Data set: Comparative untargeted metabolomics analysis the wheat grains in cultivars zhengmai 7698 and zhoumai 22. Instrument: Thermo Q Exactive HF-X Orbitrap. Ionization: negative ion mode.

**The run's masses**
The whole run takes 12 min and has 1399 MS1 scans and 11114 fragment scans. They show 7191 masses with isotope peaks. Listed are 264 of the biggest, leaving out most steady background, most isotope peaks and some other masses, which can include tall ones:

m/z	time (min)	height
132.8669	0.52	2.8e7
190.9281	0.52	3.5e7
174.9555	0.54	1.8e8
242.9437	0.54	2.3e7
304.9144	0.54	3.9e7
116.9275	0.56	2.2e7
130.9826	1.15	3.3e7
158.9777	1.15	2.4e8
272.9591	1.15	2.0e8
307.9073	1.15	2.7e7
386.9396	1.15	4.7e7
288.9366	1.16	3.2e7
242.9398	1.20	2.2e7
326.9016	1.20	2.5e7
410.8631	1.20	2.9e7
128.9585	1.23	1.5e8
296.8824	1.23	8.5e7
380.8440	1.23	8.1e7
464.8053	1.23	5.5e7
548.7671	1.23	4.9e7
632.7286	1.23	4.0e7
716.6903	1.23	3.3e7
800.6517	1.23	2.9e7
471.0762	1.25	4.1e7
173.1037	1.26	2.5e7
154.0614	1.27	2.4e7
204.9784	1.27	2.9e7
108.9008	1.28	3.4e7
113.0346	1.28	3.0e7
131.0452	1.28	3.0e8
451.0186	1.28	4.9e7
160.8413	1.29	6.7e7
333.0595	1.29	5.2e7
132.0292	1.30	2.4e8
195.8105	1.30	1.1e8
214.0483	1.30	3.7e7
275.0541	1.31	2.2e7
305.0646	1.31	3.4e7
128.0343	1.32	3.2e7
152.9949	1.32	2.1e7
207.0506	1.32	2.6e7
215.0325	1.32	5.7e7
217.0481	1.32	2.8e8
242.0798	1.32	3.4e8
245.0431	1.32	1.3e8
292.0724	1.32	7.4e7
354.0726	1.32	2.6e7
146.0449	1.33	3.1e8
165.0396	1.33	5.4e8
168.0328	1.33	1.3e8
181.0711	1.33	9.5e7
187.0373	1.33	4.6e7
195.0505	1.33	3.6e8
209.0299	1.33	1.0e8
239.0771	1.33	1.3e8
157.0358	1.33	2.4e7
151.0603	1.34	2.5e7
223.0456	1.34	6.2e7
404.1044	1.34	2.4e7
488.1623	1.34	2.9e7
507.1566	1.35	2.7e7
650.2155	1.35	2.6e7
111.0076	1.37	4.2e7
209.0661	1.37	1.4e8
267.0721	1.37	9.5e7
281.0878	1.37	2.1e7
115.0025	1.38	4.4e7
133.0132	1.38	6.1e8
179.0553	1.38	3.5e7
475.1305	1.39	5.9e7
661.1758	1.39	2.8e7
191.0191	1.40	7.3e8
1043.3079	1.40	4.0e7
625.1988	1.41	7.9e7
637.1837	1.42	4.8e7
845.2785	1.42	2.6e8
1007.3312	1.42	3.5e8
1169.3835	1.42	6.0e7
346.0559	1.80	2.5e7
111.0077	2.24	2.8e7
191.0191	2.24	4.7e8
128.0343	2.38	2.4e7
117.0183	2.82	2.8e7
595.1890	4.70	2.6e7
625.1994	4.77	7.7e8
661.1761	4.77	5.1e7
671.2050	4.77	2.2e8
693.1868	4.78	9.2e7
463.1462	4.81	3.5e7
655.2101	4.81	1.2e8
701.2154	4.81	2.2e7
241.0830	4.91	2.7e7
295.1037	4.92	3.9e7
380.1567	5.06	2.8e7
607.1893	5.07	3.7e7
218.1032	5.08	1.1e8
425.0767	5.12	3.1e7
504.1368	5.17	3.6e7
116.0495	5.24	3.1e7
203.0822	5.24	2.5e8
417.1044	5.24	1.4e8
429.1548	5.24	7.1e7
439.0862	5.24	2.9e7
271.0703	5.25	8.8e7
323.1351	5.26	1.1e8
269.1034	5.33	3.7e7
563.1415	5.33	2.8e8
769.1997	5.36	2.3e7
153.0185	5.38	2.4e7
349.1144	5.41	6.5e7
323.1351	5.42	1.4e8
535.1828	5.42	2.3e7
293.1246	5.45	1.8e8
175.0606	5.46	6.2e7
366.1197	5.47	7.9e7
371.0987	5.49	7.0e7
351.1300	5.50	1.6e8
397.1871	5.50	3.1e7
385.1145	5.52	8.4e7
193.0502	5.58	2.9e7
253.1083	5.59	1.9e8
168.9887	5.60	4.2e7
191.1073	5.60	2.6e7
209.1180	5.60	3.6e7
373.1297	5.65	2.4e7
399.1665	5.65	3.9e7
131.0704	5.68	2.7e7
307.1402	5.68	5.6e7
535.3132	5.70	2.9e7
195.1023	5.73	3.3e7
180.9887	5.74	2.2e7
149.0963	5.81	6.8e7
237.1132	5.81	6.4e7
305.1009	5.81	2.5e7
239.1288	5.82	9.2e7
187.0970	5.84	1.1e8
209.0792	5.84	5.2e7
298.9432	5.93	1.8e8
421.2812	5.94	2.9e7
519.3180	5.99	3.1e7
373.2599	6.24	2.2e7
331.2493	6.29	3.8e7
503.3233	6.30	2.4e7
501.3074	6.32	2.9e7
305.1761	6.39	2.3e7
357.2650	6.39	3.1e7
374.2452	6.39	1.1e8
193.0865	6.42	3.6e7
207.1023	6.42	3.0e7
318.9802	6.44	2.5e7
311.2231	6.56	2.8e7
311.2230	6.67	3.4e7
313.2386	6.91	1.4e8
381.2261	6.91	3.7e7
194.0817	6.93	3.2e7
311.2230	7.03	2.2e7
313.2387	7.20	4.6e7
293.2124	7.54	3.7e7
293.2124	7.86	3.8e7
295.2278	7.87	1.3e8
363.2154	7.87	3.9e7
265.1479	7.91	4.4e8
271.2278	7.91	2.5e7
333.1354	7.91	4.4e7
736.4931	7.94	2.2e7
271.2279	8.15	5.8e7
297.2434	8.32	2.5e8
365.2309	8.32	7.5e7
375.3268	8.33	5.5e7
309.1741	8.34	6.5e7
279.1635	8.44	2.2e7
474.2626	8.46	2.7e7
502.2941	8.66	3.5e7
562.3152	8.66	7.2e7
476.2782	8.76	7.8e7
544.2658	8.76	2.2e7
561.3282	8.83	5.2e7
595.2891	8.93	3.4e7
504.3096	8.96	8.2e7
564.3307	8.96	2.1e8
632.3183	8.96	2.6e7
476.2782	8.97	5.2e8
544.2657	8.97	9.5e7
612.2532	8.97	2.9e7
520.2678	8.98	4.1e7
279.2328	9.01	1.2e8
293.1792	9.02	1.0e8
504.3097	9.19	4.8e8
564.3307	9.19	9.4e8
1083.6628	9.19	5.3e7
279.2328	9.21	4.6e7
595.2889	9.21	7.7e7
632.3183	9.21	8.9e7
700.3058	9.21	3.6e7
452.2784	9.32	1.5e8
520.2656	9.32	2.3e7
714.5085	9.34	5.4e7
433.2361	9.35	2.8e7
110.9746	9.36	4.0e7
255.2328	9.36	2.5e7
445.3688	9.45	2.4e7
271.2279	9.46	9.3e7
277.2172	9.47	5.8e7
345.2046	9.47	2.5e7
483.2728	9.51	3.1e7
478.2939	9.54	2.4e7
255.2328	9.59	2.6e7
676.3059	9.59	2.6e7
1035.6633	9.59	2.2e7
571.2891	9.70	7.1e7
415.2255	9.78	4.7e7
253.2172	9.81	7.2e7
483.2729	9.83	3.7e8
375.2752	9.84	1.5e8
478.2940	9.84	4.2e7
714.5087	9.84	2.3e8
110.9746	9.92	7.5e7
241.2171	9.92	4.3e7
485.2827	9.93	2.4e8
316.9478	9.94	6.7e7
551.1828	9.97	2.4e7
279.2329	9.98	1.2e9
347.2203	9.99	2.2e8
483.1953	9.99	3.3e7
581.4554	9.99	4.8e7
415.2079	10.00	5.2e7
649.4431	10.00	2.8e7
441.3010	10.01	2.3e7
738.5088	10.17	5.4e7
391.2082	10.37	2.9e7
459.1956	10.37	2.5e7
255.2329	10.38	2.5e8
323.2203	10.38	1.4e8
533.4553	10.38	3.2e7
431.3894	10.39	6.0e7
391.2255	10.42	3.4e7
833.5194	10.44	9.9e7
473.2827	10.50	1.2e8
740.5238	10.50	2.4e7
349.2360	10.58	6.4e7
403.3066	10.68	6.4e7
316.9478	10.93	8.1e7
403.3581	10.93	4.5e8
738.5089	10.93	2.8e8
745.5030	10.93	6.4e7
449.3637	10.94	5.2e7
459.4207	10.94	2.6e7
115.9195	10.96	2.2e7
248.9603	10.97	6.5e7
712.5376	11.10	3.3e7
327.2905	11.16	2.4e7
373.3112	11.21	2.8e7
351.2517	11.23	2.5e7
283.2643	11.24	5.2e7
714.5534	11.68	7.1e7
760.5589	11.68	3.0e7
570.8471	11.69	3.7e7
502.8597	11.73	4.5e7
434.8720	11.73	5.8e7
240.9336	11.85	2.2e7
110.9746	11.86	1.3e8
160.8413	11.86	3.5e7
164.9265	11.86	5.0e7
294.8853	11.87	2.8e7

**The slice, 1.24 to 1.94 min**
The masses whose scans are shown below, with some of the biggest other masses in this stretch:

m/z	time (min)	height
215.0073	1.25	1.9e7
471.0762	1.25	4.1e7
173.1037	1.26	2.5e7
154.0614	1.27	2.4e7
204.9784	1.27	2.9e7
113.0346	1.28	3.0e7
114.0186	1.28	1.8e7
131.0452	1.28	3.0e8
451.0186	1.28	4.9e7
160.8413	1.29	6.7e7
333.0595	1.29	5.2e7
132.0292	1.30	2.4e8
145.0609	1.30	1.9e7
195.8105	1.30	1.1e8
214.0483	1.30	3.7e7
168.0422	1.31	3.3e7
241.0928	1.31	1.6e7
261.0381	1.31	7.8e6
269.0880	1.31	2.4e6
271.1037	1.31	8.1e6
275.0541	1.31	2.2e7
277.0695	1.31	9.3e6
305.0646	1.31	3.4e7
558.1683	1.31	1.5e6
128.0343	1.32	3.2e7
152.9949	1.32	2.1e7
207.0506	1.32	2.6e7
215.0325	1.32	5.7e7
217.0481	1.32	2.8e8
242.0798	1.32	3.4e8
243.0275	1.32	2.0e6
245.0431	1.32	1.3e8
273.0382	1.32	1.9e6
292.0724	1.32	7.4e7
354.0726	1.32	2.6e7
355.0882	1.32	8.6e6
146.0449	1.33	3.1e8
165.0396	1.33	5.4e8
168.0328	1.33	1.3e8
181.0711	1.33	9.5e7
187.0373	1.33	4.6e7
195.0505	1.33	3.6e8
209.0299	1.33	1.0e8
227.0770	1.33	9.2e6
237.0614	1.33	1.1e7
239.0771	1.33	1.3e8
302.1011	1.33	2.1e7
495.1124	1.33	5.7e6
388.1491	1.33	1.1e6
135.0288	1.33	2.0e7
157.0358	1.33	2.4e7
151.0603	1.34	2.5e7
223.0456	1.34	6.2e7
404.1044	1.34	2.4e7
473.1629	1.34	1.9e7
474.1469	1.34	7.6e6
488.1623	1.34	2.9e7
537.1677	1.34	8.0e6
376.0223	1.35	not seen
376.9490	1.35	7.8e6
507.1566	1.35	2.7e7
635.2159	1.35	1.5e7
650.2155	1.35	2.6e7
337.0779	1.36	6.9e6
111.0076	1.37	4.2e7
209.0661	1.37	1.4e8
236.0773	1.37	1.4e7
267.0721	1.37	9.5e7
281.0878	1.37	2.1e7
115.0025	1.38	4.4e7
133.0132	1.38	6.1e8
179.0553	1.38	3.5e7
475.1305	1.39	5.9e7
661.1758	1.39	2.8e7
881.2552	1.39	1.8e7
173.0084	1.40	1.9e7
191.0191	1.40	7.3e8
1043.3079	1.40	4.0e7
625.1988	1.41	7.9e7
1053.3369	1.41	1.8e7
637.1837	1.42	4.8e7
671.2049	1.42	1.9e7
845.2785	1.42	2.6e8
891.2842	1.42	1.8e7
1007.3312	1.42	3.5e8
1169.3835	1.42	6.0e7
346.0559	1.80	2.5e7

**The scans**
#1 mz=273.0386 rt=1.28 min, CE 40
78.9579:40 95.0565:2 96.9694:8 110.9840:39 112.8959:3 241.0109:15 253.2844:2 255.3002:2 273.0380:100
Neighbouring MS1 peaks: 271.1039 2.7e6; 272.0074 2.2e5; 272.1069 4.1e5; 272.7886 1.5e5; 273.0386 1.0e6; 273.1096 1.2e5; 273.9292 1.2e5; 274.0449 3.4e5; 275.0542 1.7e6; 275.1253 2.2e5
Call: Losses from the precursor: CH4O to 241.0109, C6H10O5 to 110.9840. No formula scored well. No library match.

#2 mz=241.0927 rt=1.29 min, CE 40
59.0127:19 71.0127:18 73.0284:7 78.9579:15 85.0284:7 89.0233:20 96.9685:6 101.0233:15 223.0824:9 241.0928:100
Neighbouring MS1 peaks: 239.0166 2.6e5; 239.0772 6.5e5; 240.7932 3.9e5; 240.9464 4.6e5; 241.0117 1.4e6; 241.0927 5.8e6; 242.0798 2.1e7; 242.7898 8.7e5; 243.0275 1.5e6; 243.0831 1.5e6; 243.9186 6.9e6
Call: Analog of Perseitol (OCC(O)C(O)C(O)C(O)C(O)CO); mass difference +30.0106, +CH2O. (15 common, 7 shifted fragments) Ion C8H17O8-, neutral C8H18O8. The formula is firmer than the structure.
Fragment ions:
  m/z 59.0127 C2H3O2-
  m/z 71.0127 C3H3O2-
  m/z 73.0284 C3H5O2-
  m/z 85.0284 C4H5O2-
  m/z 89.0233 C3H5O3-
  m/z 101.0233 C4H5O3-
  m/z 241.0928 precursor

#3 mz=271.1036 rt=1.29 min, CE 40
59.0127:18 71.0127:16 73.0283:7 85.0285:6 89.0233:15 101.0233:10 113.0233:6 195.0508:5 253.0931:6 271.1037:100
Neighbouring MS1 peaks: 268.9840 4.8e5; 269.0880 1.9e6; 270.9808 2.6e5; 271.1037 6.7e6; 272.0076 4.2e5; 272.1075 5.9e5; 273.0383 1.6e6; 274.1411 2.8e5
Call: Level 3: related to the [M+HCOO]- ion of Mannitol, OCC(O)C(O)C(O)C(O)CO, with +C2H4O (+44.0262 Da). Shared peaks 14, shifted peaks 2. Likely C8H18O7, observed as [M+HCOO]-. Treat the relationship as a lead only.
Fragment ions:
  m/z 59.0127 C2H3O2-
  m/z 71.0127 C3H3O2-
  m/z 73.0283 C3H5O2-
  m/z 85.0285 C4H5O2-
  m/z 89.0233 C3H5O3-
  m/z 101.0233 C4H5O3-
  m/z 113.0233 C5H5O3-
  m/z 271.1037 precursor

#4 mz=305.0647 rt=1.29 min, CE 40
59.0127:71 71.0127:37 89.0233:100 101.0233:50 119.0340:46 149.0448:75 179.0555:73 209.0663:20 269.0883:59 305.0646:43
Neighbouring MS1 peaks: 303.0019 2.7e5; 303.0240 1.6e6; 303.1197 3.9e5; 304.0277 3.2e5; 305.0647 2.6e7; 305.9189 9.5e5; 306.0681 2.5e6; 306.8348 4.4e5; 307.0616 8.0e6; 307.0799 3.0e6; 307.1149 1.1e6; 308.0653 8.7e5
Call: Ion C9H18ClO9-, likely [M+Cl]- of C9H18O9; structure open. (p = 0.77).
Fragment ions:
  m/z 59.0127 C2H3O2-
  m/z 71.0127 C3H3O2-
  m/z 89.0233 C3H5O3-
  m/z 101.0233 C4H5O3-
  m/z 119.0340 C4H7O4-
  m/z 149.0448 C5H9O5-
  m/z 179.0555 C6H11O6-
  m/z 305.0646 precursor

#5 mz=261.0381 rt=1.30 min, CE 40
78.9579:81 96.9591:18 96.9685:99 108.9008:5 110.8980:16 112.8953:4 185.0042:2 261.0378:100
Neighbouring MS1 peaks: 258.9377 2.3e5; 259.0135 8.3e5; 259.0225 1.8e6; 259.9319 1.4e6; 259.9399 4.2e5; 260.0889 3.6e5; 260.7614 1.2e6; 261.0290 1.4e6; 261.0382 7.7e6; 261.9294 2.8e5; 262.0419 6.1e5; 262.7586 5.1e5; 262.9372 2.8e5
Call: Formula candidates: C6H14O9P-, score 0.84. If C6H14O9P-: peaks explained: 96.9685 H2O4P-, 78.9579 O3P-. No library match.

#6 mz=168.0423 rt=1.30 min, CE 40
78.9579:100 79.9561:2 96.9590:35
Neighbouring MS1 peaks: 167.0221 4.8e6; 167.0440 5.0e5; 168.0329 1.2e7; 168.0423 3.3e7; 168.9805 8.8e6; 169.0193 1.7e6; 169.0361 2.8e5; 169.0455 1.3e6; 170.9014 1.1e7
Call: Tentative composition C4H11NO4P-. This ion alone may not settle the call. (p = 0.79).
Fragment ions:
  m/z 78.9579 O3P-

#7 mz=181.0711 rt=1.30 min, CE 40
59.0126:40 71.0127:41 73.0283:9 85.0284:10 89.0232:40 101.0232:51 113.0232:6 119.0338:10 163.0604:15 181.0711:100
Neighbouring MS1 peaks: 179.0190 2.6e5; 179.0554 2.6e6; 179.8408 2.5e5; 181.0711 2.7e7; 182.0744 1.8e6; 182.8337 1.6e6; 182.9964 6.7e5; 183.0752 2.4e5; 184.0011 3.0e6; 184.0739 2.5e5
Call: Elutes with scan 2, and together they fit one molecule, C6H14O6, as [M+CH3COO]- there and [M-H]- here. Formula C6H14O6, ion [M-H]-. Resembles Mannitol (OCC(O)C(O)C(O)C(O)CO) but not peak for peak; possibly an isomer. Compound class: Organic oxygen compounds > Organooxygen compounds.
Fragment ions:
  m/z 59.0126 C2H3O2-
  m/z 71.0127 C3H3O2-
  m/z 73.0283 C3H5O2-
  m/z 85.0284 C4H5O2-
  m/z 89.0232 C3H5O3-
  m/z 101.0232 C4H5O3-
  m/z 113.0232 C5H5O3-
  m/z 119.0338 C4H7O4-
  m/z 163.0604 C6H11O5-
  m/z 181.0711 precursor

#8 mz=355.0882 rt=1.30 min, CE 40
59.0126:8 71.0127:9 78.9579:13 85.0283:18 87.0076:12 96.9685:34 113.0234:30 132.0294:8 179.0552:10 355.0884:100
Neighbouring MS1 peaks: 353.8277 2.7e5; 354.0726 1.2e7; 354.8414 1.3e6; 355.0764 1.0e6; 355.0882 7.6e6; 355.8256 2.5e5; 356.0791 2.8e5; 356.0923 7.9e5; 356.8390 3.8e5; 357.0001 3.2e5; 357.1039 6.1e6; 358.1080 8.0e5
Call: Losses from the precursor: C6H8O6 to 179.0552. No formula scored well. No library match.

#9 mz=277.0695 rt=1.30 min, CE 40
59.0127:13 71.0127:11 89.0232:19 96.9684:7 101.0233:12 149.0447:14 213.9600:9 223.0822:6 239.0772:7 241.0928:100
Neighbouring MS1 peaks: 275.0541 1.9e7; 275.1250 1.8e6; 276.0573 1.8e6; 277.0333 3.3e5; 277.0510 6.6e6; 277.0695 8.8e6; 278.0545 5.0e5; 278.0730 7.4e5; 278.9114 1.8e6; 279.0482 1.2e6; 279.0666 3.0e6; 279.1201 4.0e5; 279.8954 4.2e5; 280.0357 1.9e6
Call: Ion C8H18ClO8-, likely [M+Cl]- of C8H18O8; structure open.

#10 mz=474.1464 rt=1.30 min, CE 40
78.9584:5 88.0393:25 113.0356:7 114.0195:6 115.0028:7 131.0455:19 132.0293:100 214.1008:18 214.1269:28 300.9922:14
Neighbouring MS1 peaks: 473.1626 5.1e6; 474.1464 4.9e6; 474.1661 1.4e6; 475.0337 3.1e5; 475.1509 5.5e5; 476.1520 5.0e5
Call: No formula scored well. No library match.

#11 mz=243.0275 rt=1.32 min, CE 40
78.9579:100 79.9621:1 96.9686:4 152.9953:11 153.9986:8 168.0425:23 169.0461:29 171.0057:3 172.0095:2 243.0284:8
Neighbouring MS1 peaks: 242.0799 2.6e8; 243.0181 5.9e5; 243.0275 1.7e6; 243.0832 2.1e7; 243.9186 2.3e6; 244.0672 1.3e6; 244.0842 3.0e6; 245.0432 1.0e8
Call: The ion is C6H12O8P-. (p = 1.00).
Fragment ions:
  m/z 78.9579 O3P-
  m/z 152.9953 C3H6O5P-
  m/z 243.0284 precursor

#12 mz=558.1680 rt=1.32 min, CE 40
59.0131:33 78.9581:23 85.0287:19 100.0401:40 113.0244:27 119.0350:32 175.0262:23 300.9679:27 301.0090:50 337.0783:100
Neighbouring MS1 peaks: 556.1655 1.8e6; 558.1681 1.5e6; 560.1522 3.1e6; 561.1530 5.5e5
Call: No formula scored well. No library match.

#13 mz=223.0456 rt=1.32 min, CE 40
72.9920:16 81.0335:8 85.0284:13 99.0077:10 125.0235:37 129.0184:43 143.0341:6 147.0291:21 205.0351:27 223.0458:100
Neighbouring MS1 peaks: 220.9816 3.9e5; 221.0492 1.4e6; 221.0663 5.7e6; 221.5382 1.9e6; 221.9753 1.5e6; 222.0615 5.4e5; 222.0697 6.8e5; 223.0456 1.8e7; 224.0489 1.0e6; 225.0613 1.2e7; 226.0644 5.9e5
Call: No formula scored well. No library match.

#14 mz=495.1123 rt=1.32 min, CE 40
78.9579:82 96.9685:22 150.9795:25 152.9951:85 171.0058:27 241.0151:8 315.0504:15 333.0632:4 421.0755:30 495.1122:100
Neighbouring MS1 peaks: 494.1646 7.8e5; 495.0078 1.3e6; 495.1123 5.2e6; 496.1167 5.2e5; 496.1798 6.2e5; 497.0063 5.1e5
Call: Losses from the precursor: C12H20O10 to 171.0058. Formula candidates: C16H24N4O12P-, score 0.09. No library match.

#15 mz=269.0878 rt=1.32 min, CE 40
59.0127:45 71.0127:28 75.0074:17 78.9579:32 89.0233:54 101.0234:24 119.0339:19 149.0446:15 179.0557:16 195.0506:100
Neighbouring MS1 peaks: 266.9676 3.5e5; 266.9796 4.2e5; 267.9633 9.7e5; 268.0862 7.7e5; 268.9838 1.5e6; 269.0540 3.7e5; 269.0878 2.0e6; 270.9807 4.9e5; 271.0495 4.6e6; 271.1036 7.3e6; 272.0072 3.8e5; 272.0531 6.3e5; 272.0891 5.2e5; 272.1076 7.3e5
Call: Appears at about the same time as scan 4, and the two masses fit one molecule, C9H18O9, as [M+Cl]- there and [M-H]- here. That would make the ion C9H17O9-.
Fragment ions:
  m/z 59.0127 C2H3O2-
  m/z 71.0127 C3H3O2-
  m/z 75.0074 C2H3O3-
  m/z 89.0233 C3H5O3-
  m/z 101.0234 C4H5O3-
  m/z 119.0339 C4H7O4-
  m/z 149.0446 C5H9O5-
  m/z 179.0557 C6H11O6-

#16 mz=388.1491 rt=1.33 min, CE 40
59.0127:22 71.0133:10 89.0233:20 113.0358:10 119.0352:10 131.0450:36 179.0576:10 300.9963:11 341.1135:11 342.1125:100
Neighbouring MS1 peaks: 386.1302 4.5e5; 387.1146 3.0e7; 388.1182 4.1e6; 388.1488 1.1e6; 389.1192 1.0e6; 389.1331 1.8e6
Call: No formula scored well. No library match. The spectrum may be mixed.

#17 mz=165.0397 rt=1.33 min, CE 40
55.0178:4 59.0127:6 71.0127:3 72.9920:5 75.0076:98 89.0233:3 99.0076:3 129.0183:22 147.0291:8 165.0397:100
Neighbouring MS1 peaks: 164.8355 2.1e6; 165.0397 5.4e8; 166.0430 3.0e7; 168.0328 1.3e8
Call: The ion is C5H9O6-. (p = 1.00). Class: Organooxygen compounds.
Fragment ions:
  m/z 55.0178 C3H3O-
  m/z 59.0127 C2H3O2-
  m/z 72.9920 C2HO3-
  m/z 75.0076 C2H3O3-
  m/z 129.0183 C5H5O4-
  m/z 147.0291 C5H7O5-
  m/z 165.0397 precursor

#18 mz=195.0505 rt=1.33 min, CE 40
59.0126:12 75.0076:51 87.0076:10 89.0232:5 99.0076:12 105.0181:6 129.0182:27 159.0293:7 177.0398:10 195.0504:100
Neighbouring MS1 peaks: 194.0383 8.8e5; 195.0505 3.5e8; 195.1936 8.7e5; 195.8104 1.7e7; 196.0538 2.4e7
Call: Level 3: C6H12O7 | [M-H]- | Gluconic acid or isomer | OCC(O)C(O)C(O)C(O)C(=O)O. Belongs to Organooxygen compounds.
Fragment ions:
  m/z 59.0126 C2H3O2-
  m/z 75.0076 C2H3O3-
  m/z 87.0076 C3H3O3-
  m/z 89.0232 C3H5O3-
  m/z 99.0076 C4H3O3-
  m/z 129.0182 C5H5O4-
  m/z 159.0293 C6H7O5-
  m/z 177.0398 C6H9O6-
  m/z 195.0504 precursor

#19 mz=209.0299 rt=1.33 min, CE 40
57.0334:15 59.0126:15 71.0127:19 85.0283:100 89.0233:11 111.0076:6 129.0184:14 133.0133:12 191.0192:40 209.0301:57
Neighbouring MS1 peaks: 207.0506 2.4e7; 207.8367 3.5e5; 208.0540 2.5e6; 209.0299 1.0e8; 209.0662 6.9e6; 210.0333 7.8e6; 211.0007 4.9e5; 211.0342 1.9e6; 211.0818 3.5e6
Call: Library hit: Mucic acid; C6H10O8; [M-H]-; O=C(O)C(O)C(O)C(O)C(O)C(=O)O.
Fragment ions:
  m/z 57.0334 C3H5O-
  m/z 59.0126 C2H3O2- acetate or sugar cross-ring ion
  m/z 71.0127 C3H3O2-
  m/z 85.0283 C4H5O2-
  m/z 89.0233 C3H5O3-
  m/z 129.0184 C5H5O4-
  m/z 133.0133 C4H5O5- from *C(O)C(O)C(O)C(=O)O
  m/z 191.0192 C6H7O7-
  m/z 209.0301 precursor

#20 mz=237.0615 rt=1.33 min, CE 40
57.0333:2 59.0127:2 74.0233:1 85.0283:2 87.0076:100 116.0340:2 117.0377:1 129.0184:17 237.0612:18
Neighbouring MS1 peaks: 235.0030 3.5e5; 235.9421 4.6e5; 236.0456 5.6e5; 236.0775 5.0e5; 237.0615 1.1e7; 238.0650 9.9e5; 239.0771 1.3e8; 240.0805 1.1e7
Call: The ion is C8H13O8-. (p = 1.00).
Fragment ions:
  m/z 87.0076 C3H3O3-
  m/z 129.0184 C5H5O4-
  m/z 237.0612 precursor

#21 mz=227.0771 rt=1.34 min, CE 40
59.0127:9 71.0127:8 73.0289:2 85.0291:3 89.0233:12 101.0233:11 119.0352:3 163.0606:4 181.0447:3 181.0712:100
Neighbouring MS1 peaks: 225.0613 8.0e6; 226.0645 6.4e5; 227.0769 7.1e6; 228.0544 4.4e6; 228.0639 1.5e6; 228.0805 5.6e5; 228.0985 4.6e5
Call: Appears at about the same time as scan 7, and together they fit one molecule, C6H14O6, as [M-H]- there and [M+HCOO]- here. That would make the ion C7H15O8-.
Fragment ions:
  m/z 59.0127 C2H3O2-
  m/z 71.0127 C3H3O2-
  m/z 89.0233 C3H5O3-
  m/z 101.0233 C4H5O3-
  m/z 163.0606 C6H11O5-
  m/z 181.0712 C6H13O6-

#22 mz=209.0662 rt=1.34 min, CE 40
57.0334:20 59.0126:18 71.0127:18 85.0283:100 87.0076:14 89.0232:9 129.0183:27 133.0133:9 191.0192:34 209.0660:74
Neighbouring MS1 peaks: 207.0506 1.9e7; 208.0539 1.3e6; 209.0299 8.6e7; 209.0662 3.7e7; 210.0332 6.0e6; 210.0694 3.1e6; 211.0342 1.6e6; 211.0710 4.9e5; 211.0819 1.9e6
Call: Ion C7H13O7-, likely [M-H]- of C7H14O7; structure open. (p = 0.96).
Fragment ions:
  m/z 57.0334 C3H5O-
  m/z 59.0126 C2H3O2-
  m/z 71.0127 C3H3O2-
  m/z 85.0283 C4H5O2-
  m/z 87.0076 C3H3O3-
  m/z 89.0232 C3H5O3-
  m/z 129.0183 C5H5O4-
  m/z 133.0133 C4H5O5-
  m/z 209.0660 precursor
Structure candidates for C7H14O7 [M-H]-, most likely first:
  2,4,5,6-tetrahydroxy-3-methoxyhexanoic acid, COC(C(O)C(=O)O)C(O)C(O)CO (in silico), p=0.12
  COC(CO)C(O)C(O)C(O)C(=O)O (in silico), p=0.03
  other, p=0.85

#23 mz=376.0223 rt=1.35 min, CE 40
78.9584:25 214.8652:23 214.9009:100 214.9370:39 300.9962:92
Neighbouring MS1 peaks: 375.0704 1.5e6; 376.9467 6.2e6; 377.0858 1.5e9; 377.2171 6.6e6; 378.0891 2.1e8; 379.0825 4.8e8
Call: Reads as inorganic or metal-containing ion. (p = 0.65)

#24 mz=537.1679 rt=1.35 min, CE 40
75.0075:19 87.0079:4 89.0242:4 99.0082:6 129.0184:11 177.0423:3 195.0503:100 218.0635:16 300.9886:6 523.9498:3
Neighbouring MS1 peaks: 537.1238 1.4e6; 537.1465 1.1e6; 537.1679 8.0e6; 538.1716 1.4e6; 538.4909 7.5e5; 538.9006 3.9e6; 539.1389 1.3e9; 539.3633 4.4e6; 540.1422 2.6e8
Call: No formula scored well. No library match.

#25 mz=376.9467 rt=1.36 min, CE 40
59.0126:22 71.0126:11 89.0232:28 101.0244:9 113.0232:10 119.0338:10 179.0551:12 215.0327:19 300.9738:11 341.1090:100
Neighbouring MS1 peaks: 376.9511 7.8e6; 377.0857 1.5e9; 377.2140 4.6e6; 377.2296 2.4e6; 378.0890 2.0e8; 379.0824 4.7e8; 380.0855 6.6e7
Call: No formula scored well. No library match.

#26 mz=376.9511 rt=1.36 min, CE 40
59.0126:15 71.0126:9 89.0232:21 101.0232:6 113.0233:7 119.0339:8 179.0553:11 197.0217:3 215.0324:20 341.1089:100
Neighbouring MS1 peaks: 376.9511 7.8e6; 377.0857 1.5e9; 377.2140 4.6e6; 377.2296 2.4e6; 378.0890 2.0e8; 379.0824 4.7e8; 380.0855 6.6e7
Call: No formula scored well. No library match. The spectrum may be mixed.

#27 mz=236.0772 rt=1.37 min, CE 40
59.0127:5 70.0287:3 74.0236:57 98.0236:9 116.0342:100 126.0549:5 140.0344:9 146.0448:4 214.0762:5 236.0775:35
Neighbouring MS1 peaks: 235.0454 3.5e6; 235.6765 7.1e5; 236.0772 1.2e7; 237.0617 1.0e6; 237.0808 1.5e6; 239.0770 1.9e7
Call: Ion C8H14NO7-, likely [M-H]- of C8H15NO7; structure open. (p = 0.99). Class: Carboxylic acids and derivatives.
Fragment ions:
  m/z 59.0127 C2H3O2-
  m/z 74.0236 C2H4NO2-
  m/z 98.0236 C4H4NO2-
  m/z 116.0342 C4H6NO3-
  m/z 126.0549 C6H8NO2-
  m/z 140.0344 C6H6NO3-
  m/z 146.0448 C5H8NO4-
  m/z 236.0775 precursor
Structure candidates for C8H15NO7 [M-H]-, most likely first:
  N-acetyl-glucosaminic acid, CC(=O)NC(C(=O)O)C(O)C(O)C(O)CO, p=0.37
  NC(C(=O)O)C1OC(CO)C(O)C(O)C1O, p=0.07
  O=C(O)CNC1OC(CO)C(O)C(O)C1O, p=0.07
  other, p=0.49

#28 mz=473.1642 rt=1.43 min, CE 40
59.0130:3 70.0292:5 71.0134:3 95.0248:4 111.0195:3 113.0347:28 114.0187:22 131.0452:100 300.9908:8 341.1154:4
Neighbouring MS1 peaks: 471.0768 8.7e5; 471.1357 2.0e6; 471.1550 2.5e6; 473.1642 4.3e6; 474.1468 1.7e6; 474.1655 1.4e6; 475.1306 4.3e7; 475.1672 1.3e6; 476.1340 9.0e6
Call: Formula candidates: C28H26ClN2O3-, score 0.24. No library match.

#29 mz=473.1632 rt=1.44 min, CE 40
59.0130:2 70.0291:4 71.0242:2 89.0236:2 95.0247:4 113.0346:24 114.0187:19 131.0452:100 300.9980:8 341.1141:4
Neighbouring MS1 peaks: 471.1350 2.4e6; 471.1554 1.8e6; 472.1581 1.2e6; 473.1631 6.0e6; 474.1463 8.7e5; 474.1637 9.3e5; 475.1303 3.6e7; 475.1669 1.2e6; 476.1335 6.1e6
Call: No formula scored well. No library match.

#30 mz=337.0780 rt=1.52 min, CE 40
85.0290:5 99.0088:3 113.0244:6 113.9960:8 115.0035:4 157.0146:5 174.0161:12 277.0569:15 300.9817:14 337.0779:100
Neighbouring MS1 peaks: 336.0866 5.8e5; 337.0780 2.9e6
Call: No formula scored well. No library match.

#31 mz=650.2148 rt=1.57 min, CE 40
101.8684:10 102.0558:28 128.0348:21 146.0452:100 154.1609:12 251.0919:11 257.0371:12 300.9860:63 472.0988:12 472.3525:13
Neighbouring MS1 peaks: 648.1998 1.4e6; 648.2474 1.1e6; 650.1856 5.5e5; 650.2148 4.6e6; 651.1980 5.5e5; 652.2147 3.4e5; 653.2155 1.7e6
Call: No formula scored well. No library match.

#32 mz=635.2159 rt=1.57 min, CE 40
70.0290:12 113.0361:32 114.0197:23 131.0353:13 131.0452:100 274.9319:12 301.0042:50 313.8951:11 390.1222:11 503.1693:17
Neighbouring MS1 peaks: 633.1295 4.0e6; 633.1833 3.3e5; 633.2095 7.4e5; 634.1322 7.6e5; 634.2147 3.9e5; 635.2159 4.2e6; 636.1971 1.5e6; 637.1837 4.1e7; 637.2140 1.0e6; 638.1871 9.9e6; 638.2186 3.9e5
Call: Losses from the precursor: C5H8O4 to 503.1693. No formula scored well. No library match.

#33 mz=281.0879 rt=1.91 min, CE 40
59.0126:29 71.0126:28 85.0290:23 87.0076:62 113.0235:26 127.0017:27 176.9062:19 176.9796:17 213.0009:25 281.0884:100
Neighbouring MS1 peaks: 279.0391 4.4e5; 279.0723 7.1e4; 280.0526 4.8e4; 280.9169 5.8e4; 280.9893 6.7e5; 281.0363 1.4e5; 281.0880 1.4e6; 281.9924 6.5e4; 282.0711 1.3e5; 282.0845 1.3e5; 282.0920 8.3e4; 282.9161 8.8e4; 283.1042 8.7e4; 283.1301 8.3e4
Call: No formula scored well. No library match.

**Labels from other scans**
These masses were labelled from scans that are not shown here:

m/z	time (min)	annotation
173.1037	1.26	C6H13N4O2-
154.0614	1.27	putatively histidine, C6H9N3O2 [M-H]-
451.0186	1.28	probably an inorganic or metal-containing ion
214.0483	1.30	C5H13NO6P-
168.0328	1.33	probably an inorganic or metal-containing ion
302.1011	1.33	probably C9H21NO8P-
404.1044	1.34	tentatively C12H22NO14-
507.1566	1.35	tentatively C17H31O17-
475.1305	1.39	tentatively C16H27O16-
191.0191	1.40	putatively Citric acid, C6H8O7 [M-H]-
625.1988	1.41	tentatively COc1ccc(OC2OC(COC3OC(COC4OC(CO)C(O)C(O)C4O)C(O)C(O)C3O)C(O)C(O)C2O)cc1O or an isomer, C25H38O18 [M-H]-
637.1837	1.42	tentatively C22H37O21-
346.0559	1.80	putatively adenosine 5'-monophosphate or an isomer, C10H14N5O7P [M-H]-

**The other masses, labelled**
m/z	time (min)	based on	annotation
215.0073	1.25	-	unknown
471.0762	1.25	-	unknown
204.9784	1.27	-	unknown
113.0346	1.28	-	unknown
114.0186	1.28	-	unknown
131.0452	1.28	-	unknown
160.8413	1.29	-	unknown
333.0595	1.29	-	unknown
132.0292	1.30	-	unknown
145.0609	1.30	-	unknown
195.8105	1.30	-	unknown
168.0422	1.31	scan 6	tentatively C4H11NO4P-
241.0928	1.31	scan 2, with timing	probably [M-H]- of the molecule that gives 277.0695 (C8H18O8)
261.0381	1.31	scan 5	unknown
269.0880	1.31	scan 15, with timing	probably [M-H]- of the molecule that gives 305.0646 (C9H18O9)
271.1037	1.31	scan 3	probably C8H18O7 [M+HCOO]-
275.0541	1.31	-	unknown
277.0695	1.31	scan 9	probably C8H18O8 [M+Cl]-
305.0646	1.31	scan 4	probably C9H18O9 [M+Cl]-
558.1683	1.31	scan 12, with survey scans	probably an isotope peak of 556.1651
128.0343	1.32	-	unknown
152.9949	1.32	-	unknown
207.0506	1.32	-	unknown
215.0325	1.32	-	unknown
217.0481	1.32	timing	probably [M+Cl]- of the molecule that gives 181.0711 (tentatively Mannitol or an isomer)
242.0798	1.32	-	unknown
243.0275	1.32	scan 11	C6H12O8P-
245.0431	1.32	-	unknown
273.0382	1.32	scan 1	unknown
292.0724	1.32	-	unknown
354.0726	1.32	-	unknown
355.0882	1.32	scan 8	unknown
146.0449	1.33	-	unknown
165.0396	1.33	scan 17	C5H9O6-
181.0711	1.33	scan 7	tentatively Mannitol or an isomer, C6H14O6 [M-H]-
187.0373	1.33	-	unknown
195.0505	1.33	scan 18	tentatively Gluconic acid or an isomer, C6H12O7 [M-H]-
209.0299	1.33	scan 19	putatively Mucic acid, C6H10O8 [M-H]-
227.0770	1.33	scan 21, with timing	probably [M+HCOO]- of the molecule that gives 181.0711 (tentatively Mannitol or an isomer)
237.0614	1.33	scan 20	C8H13O8-
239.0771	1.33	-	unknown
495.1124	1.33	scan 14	unknown
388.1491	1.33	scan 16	unknown
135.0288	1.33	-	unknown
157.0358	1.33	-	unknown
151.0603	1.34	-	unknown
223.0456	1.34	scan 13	unknown
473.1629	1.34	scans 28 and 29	unknown
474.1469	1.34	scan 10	unknown
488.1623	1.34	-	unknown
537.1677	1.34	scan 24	unknown
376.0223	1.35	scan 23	probably an inorganic or metal-containing ion (not in the survey scan, so doubtful)
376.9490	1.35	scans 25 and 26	unknown
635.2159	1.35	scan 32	unknown
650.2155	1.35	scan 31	unknown
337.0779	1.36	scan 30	unknown
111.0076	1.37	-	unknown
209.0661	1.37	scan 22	probably C7H14O7 [M-H]-
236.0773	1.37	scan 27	probably C8H15NO7 [M-H]-
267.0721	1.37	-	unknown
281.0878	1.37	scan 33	unknown
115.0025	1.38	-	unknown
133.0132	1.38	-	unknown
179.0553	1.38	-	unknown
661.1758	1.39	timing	probably [M+Cl]- of the molecule that gives 625.1988 (C25H38O18)
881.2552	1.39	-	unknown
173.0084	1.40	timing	probably [M-H-H2O]- of the molecule that gives 191.0191 (putatively Citric acid)
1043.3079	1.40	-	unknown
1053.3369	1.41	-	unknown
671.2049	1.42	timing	probably [M+HCOO]- of the molecule that gives 625.1988 (C25H38O18)
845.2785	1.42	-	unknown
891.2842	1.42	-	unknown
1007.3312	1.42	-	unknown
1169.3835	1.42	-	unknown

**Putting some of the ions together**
- At 1.31 min, 2 masses probably come from one molecule, C9H18O9: 305.0646 [M+Cl]- and 269.0880 [M-H]-.
- At 1.31 min, 2 masses probably come from one molecule, C8H18O8: 277.0695 [M+Cl]- and 241.0928 [M-H]-.
- At 1.33 min, 3 masses probably come from one molecule, tentatively Mannitol or an isomer (C6H14O6): 181.0711 [M-H]-, 227.0770 [M+HCOO]- and 217.0481 [M+Cl]-.
- At 1.40 min, 2 masses probably come from one molecule, putatively Citric acid (C6H8O7): 191.0191 [M-H]- and 173.0084 [M-H-H2O]-.
- At 1.41 min, 3 masses probably come from one molecule, tentatively COc1ccc(OC2OC(COC3OC(COC4OC(CO)C(O)C(O)C4O)C(O)C(O)C3O)C(O)C(O)C2O)cc1O or an isomer (C25H38O18): 625.1988 [M-H]-, 671.2049 [M+HCOO]- and 661.1758 [M+Cl]-.